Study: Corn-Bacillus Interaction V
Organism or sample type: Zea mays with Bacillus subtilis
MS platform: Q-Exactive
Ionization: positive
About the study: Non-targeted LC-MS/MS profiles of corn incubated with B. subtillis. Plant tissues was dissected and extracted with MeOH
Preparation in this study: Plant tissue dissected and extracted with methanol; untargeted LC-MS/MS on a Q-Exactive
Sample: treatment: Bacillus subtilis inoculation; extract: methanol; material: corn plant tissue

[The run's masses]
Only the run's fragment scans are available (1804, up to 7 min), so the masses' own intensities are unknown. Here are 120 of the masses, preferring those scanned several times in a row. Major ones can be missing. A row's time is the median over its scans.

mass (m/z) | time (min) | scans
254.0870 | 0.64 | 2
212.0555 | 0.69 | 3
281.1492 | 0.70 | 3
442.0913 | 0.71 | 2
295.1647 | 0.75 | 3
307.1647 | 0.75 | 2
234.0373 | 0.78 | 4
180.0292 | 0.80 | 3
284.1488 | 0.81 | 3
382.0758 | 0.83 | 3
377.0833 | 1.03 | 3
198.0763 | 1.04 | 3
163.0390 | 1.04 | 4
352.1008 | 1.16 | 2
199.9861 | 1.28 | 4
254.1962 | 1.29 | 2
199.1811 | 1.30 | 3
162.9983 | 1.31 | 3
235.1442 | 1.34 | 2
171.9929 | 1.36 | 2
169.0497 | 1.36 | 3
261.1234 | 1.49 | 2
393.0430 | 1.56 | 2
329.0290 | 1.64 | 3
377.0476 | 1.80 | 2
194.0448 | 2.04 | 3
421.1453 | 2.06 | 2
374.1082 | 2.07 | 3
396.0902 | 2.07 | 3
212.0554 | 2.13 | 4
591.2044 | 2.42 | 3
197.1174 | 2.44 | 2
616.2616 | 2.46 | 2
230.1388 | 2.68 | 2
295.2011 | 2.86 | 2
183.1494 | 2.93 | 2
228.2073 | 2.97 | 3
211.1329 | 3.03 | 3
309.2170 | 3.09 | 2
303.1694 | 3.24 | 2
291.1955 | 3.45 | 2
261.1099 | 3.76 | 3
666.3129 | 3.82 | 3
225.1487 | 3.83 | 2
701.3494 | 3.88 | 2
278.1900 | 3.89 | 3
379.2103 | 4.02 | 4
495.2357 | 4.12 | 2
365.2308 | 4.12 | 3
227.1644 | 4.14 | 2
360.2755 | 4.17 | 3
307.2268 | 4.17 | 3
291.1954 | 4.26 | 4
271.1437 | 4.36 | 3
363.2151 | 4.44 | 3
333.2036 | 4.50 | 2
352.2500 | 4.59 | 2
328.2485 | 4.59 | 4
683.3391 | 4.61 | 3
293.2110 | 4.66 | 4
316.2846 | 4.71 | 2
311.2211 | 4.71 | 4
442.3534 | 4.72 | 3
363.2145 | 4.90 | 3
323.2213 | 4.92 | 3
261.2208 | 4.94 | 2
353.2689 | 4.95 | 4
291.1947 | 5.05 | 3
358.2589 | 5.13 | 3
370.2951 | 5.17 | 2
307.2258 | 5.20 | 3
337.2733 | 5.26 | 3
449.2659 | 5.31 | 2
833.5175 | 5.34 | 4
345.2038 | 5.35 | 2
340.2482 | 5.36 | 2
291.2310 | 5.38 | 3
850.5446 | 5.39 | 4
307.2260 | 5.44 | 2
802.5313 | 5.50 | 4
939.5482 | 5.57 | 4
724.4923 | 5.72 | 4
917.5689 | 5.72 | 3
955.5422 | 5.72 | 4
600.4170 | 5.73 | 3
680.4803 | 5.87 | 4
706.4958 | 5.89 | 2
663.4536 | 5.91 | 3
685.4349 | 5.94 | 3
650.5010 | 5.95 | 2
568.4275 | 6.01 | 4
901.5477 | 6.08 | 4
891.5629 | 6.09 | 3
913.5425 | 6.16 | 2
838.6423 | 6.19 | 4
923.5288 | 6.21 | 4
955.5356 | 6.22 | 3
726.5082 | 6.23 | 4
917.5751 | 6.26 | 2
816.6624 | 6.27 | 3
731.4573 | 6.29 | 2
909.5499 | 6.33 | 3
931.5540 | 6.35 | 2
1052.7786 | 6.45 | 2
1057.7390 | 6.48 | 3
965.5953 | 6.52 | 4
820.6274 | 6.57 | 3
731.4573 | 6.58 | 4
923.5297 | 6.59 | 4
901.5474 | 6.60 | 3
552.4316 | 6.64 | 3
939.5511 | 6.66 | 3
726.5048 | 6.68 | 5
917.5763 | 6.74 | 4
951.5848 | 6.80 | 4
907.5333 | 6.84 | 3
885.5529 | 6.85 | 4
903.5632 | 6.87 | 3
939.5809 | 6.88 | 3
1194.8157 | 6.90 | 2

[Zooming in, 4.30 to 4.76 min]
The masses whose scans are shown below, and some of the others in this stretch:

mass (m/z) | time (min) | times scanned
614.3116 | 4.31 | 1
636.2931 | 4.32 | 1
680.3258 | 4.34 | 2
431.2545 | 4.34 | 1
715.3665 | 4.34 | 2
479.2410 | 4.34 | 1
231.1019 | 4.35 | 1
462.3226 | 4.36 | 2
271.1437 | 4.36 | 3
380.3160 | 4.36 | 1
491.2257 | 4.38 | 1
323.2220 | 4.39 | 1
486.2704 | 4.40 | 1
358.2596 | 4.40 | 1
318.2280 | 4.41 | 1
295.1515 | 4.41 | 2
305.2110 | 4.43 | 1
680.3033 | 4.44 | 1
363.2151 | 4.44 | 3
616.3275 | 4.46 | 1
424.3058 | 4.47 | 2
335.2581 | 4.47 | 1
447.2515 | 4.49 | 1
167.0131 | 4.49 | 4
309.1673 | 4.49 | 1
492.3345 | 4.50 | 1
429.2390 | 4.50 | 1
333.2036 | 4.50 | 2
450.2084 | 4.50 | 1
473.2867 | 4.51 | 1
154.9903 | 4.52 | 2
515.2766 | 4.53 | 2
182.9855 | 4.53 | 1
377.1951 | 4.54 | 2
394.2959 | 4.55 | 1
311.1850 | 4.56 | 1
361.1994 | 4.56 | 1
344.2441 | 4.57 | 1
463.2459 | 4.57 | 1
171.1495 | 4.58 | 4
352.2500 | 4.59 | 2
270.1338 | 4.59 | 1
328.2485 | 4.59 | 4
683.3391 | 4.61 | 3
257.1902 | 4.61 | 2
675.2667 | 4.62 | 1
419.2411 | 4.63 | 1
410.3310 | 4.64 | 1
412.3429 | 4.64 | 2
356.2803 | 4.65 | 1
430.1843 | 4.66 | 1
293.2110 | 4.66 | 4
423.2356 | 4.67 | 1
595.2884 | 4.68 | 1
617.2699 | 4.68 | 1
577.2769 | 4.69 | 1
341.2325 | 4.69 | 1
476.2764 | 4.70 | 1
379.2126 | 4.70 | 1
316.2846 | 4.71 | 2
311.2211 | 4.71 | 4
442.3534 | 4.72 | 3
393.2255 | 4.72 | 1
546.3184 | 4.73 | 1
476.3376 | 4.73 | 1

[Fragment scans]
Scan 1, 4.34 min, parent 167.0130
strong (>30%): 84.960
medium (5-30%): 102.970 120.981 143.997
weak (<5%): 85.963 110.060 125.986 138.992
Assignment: Likely inorganic or metal-containing ion.

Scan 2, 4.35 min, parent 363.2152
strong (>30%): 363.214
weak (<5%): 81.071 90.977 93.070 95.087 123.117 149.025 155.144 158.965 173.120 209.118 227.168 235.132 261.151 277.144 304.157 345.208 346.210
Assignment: Ion formula probably C21H31O5+. This spectrum alone may not be enough to confirm it.

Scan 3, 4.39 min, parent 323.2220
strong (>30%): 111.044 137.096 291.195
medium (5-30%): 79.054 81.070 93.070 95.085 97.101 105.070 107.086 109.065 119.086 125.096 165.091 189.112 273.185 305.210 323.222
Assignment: A weak lead: FA 18:4;O2 methyl ester, C19H30O4, [M+H]+.

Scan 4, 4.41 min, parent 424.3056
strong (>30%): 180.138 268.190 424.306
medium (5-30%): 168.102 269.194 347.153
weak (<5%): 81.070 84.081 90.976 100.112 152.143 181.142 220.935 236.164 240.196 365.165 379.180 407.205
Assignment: Tentative formulas, best first: C24H42NO5+, score 0.36.

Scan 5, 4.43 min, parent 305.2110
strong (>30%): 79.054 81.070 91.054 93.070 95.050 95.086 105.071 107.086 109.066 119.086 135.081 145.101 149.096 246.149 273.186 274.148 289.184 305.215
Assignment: Elutes with scan 3, and together they fit one molecule, C19H30O4, as [M+H]+ there and [M+H-H2O]+ here. From this scan alone: Losses from the precursor: CH4O to 273.186. Low-mass fragments fit 107.086 C8H11+, 95.086 C7H11+, 93.070 C7H9+, 81.070 C6H9+, 79.054 C6H7+.

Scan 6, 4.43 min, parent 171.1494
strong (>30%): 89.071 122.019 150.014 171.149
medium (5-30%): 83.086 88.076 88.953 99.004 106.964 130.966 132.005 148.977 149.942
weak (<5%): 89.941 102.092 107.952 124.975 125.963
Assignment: Ion formula probably C9H19N2O+. This spectrum alone may not be enough to confirm it. Much of the strong signal is not assigned to this ion.

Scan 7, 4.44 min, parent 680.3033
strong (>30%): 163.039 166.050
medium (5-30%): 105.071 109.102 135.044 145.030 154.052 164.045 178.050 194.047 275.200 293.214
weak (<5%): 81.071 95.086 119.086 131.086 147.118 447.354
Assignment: Low-mass fragments fit 109.102 C8H13+, 105.071 C8H9+.

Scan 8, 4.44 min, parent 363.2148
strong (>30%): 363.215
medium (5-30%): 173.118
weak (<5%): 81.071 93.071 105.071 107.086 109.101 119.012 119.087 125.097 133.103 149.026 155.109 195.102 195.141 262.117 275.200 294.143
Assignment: Ion C19H32NaO5+, likely [M+Na]+ of C19H32O5; structure open. A better scan would help confirm this.

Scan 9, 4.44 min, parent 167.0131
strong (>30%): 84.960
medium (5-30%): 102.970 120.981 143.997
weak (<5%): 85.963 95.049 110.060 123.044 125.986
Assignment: Likely inorganic or metal-containing ion.

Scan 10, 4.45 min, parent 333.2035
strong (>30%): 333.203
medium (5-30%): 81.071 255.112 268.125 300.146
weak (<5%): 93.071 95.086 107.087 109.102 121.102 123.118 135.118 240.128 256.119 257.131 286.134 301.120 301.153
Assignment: Ion formula probably C18H30NaO4+. A better scan would help confirm this.

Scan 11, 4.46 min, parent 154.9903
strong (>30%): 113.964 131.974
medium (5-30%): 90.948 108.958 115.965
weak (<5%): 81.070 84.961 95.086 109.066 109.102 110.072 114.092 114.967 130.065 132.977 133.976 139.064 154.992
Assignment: Likely inorganic or metal-containing ion.

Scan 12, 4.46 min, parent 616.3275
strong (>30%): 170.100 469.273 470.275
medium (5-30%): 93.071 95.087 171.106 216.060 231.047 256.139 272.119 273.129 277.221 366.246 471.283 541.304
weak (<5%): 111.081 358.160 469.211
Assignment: Low-mass fragments fit 95.087 C7H11+, 93.071 C7H9+.

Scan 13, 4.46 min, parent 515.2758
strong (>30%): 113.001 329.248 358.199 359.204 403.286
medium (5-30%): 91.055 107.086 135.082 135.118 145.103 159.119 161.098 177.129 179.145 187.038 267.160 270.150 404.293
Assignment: Low-mass fragments fit 107.086 C8H11+, 91.055 C7H7+.

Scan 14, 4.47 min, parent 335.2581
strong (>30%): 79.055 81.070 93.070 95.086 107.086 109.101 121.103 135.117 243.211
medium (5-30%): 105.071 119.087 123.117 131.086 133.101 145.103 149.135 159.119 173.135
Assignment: Tentative formulas, best first: C21H35O3+, score 0.45. Low-mass fragments fit 107.086 C8H11+, 95.086 C7H11+, 93.070 C7H9+, 81.070 C6H9+, 79.055 C6H7+.

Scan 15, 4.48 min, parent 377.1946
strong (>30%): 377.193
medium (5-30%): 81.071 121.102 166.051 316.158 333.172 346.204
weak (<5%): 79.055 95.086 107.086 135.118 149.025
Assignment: Ion formula probably C19H30NaO6+. A better scan would help confirm this.

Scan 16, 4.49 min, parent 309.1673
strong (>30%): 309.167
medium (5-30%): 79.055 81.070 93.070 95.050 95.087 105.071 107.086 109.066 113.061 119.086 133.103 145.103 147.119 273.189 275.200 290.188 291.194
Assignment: Ion C15H26NaO5+, likely [M+Na]+ of C15H26O5; structure open.

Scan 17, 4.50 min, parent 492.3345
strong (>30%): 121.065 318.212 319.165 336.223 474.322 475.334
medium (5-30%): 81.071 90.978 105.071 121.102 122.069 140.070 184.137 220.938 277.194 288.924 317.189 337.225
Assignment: Ion formula probably C28H46NO6+. A better scan would help confirm this. Much of the strong signal is not assigned to this ion.

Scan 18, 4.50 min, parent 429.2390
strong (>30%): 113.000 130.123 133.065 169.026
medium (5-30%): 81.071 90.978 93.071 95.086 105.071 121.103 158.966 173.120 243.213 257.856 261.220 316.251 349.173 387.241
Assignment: Ion C27H34NaO3+, likely [M+Na]+ of C27H34O3; structure open. This ion alone may not settle the call.

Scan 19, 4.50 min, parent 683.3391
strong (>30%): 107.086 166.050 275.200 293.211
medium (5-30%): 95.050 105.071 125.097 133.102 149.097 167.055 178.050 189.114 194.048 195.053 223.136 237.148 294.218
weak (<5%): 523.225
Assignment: Low-mass fragments fit 133.102 C10H13+, 107.086 C8H11+, 105.071 C8H9+, 95.050 C6H7O+.

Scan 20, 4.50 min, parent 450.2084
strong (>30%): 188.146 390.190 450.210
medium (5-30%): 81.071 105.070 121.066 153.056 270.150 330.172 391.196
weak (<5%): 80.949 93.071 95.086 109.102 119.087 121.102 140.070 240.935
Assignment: Low-mass fragments fit 109.102 C8H13+, 105.070 C8H9+, 95.086 C7H11+, 93.071 C7H9+, 81.071 C6H9+.

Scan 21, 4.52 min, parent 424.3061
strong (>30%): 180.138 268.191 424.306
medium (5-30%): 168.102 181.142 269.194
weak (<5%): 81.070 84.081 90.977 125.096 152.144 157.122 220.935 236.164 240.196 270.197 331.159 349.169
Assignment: Ion formula probably C24H42NO5+.

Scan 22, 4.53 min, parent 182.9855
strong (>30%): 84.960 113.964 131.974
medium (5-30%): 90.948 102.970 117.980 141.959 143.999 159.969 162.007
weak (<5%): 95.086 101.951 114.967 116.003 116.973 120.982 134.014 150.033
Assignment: Likely inorganic or metal-containing ion.

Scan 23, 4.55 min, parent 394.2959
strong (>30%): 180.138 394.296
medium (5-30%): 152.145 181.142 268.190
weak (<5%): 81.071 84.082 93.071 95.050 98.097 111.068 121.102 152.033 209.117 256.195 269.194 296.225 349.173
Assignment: Ion formula probably C23H40NO4+. A better scan would help confirm this.

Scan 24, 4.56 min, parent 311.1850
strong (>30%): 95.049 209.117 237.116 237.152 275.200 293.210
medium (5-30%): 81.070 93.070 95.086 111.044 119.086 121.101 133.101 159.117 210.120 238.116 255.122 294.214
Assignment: Peaks explained: 209.117 C12H17O3+, 111.044 C6H7O2+, 95.049 C6H7O+, 81.070 C6H9+. Ion C17H27O5+, likely [M+H]+ of C17H26O5; structure open.

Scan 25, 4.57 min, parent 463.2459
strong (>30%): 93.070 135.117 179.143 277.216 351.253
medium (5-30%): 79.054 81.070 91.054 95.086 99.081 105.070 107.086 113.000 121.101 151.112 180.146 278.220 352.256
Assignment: Low-mass fragments fit 135.117 C10H15+, 121.101 C9H13+, 95.086 C7H11+, 93.070 C7H9+, 81.070 C6H9+.

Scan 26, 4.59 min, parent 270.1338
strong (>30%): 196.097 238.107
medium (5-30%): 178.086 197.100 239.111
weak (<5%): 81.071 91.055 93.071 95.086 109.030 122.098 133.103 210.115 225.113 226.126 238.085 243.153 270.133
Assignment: Assigned ions: 238.107 C12H16NO4+, 196.097 C10H14NO3+. Ion formula probably C13H20NO5+.

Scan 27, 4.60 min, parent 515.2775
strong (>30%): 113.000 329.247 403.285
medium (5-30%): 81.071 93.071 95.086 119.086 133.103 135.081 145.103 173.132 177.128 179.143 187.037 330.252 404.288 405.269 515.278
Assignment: Low-mass fragments fit 173.132 C13H17+, 119.086 C9H11+, 95.086 C7H11+, 81.071 C6H9+.

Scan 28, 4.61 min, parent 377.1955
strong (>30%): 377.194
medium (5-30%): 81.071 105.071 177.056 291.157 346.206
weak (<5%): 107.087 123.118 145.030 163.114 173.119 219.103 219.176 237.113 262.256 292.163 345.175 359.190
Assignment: Ion formula probably C19H30NaO6+. A better scan would help confirm this.

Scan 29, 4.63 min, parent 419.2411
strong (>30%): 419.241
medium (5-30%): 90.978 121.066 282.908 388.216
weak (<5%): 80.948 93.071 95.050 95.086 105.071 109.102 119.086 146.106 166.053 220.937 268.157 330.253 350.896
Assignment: Ion formula probably C22H36NaO6+. This ion alone may not settle the call.

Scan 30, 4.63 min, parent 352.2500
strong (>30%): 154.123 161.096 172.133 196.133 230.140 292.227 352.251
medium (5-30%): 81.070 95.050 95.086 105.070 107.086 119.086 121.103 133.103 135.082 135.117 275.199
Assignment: Tentative formulas, best first: C20H34NO4+, score 0.45. Low-mass fragments fit 119.086 C9H11+, 107.086 C8H11+, 105.070 C8H9+, 95.086 C7H11+, 81.070 C6H9+.

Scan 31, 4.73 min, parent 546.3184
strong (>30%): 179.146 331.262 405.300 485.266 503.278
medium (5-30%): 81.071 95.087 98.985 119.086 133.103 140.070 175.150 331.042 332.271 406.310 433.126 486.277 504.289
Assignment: Fragments: 503.278 C25H44O8P+, 405.300 C25H41O4+, 331.262 C22H35O2+. Ion C27H49NO8P+, likely [M+H]+ of C27H48NO8P; structure open. Class: Glycerophospholipids.

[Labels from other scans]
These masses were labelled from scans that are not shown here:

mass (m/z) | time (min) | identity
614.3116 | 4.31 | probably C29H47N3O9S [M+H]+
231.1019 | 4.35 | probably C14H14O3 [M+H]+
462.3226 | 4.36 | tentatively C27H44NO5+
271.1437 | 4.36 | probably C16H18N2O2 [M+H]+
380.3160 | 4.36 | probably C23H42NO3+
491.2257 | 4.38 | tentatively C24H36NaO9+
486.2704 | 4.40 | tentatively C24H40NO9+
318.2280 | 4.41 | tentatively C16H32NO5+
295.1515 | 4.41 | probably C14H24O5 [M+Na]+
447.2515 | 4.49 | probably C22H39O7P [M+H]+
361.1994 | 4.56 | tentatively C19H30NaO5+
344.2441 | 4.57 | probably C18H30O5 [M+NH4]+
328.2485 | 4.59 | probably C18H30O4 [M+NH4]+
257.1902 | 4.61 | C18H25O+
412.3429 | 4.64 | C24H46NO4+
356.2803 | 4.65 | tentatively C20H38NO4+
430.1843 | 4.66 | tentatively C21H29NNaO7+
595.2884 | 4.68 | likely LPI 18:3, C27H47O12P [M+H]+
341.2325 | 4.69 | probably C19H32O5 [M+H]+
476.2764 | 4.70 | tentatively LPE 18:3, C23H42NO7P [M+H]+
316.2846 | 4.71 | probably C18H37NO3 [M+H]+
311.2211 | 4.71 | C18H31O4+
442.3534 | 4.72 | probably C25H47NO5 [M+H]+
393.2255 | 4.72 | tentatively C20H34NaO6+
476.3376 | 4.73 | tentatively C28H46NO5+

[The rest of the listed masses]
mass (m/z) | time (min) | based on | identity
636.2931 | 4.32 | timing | probably [M+Na]+ of the molecule that gives 614.3116 (C29H47N3O9S)
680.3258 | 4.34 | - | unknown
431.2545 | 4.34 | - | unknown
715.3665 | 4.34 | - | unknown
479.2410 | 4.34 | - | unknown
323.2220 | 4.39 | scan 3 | tentatively FA 18:4;O2 methyl ester, C19H30O4 [M+H]+
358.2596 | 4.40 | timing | probably [M+NH4]+ of the molecule that gives 363.2151 (C19H32O5)
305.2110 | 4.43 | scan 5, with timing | probably [M+H-H2O]+ of the molecule that gives 323.2220 (tentatively FA 18:4;O2 methyl ester)
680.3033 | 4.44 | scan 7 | unknown
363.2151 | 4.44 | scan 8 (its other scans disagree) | probably C19H32O5 [M+Na]+
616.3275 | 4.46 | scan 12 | unknown
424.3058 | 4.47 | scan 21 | tentatively C24H42NO5+
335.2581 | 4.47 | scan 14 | unknown
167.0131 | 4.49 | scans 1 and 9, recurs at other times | probably an inorganic or metal-containing ion (perhaps background, or a peak's tail)
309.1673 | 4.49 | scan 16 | probably C15H26O5 [M+Na]+
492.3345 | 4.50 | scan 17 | tentatively C28H46NO6+ (the spectrum may be mixed)
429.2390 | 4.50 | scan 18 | probably C27H34O3 [M+Na]+
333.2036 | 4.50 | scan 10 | tentatively C18H30NaO4+
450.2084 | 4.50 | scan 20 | unknown
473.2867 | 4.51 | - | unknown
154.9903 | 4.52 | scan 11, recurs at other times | probably an inorganic or metal-containing ion (perhaps background, or a peak's tail)
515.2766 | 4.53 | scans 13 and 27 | unknown
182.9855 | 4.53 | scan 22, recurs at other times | probably an inorganic or metal-containing ion (perhaps background, or a peak's tail)
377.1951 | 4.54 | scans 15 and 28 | tentatively C19H30NaO6+
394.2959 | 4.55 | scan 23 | tentatively C23H40NO4+
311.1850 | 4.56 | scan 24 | probably C17H26O5 [M+H]+
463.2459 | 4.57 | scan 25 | unknown
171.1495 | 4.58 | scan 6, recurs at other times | tentatively C9H19N2O+ (the spectrum may be mixed) (perhaps background, or a peak's tail)
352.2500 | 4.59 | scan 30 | unknown
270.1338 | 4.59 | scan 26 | tentatively C13H20NO5+
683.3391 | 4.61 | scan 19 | unknown
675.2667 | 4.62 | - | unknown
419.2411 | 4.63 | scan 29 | tentatively C22H36NaO6+
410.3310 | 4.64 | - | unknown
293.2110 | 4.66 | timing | probably [M+H-H2O]+ of the molecule that gives 328.2485 (C18H30O4)
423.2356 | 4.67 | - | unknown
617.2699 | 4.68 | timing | probably [M+Na]+ of the molecule that gives 595.2884 (likely LPI 18:3)
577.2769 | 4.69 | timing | probably [M+H-H2O]+ of the molecule that gives 595.2884 (likely LPI 18:3)
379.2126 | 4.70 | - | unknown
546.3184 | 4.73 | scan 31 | probably C27H48NO8P [M+H]+

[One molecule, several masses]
- At 4.31 min, 2 masses probably come from one molecule, C29H47N3O9S: 614.3116 [M+H]+ and 636.2931 [M+Na]+.
- At 4.39 min, 2 masses probably come from one molecule, tentatively FA 18:4;O2 methyl ester (C19H30O4): 323.2220 [M+H]+ and 305.2110 [M+H-H2O]+.
- At 4.44 min, 2 masses probably come from one molecule, C19H32O5: 363.2151 [M+Na]+ and 358.2596 [M+NH4]+.
- At 4.59 min, 2 masses probably come from one molecule, C18H30O4: 328.2485 [M+NH4]+ and 293.2110 [M+H-H2O]+.
- At 4.68 min, 3 masses probably come from one molecule, likely LPI 18:3 (C27H47O12P): 595.2884 [M+H]+, 617.2699 [M+Na]+ and 577.2769 [M+H-H2O]+.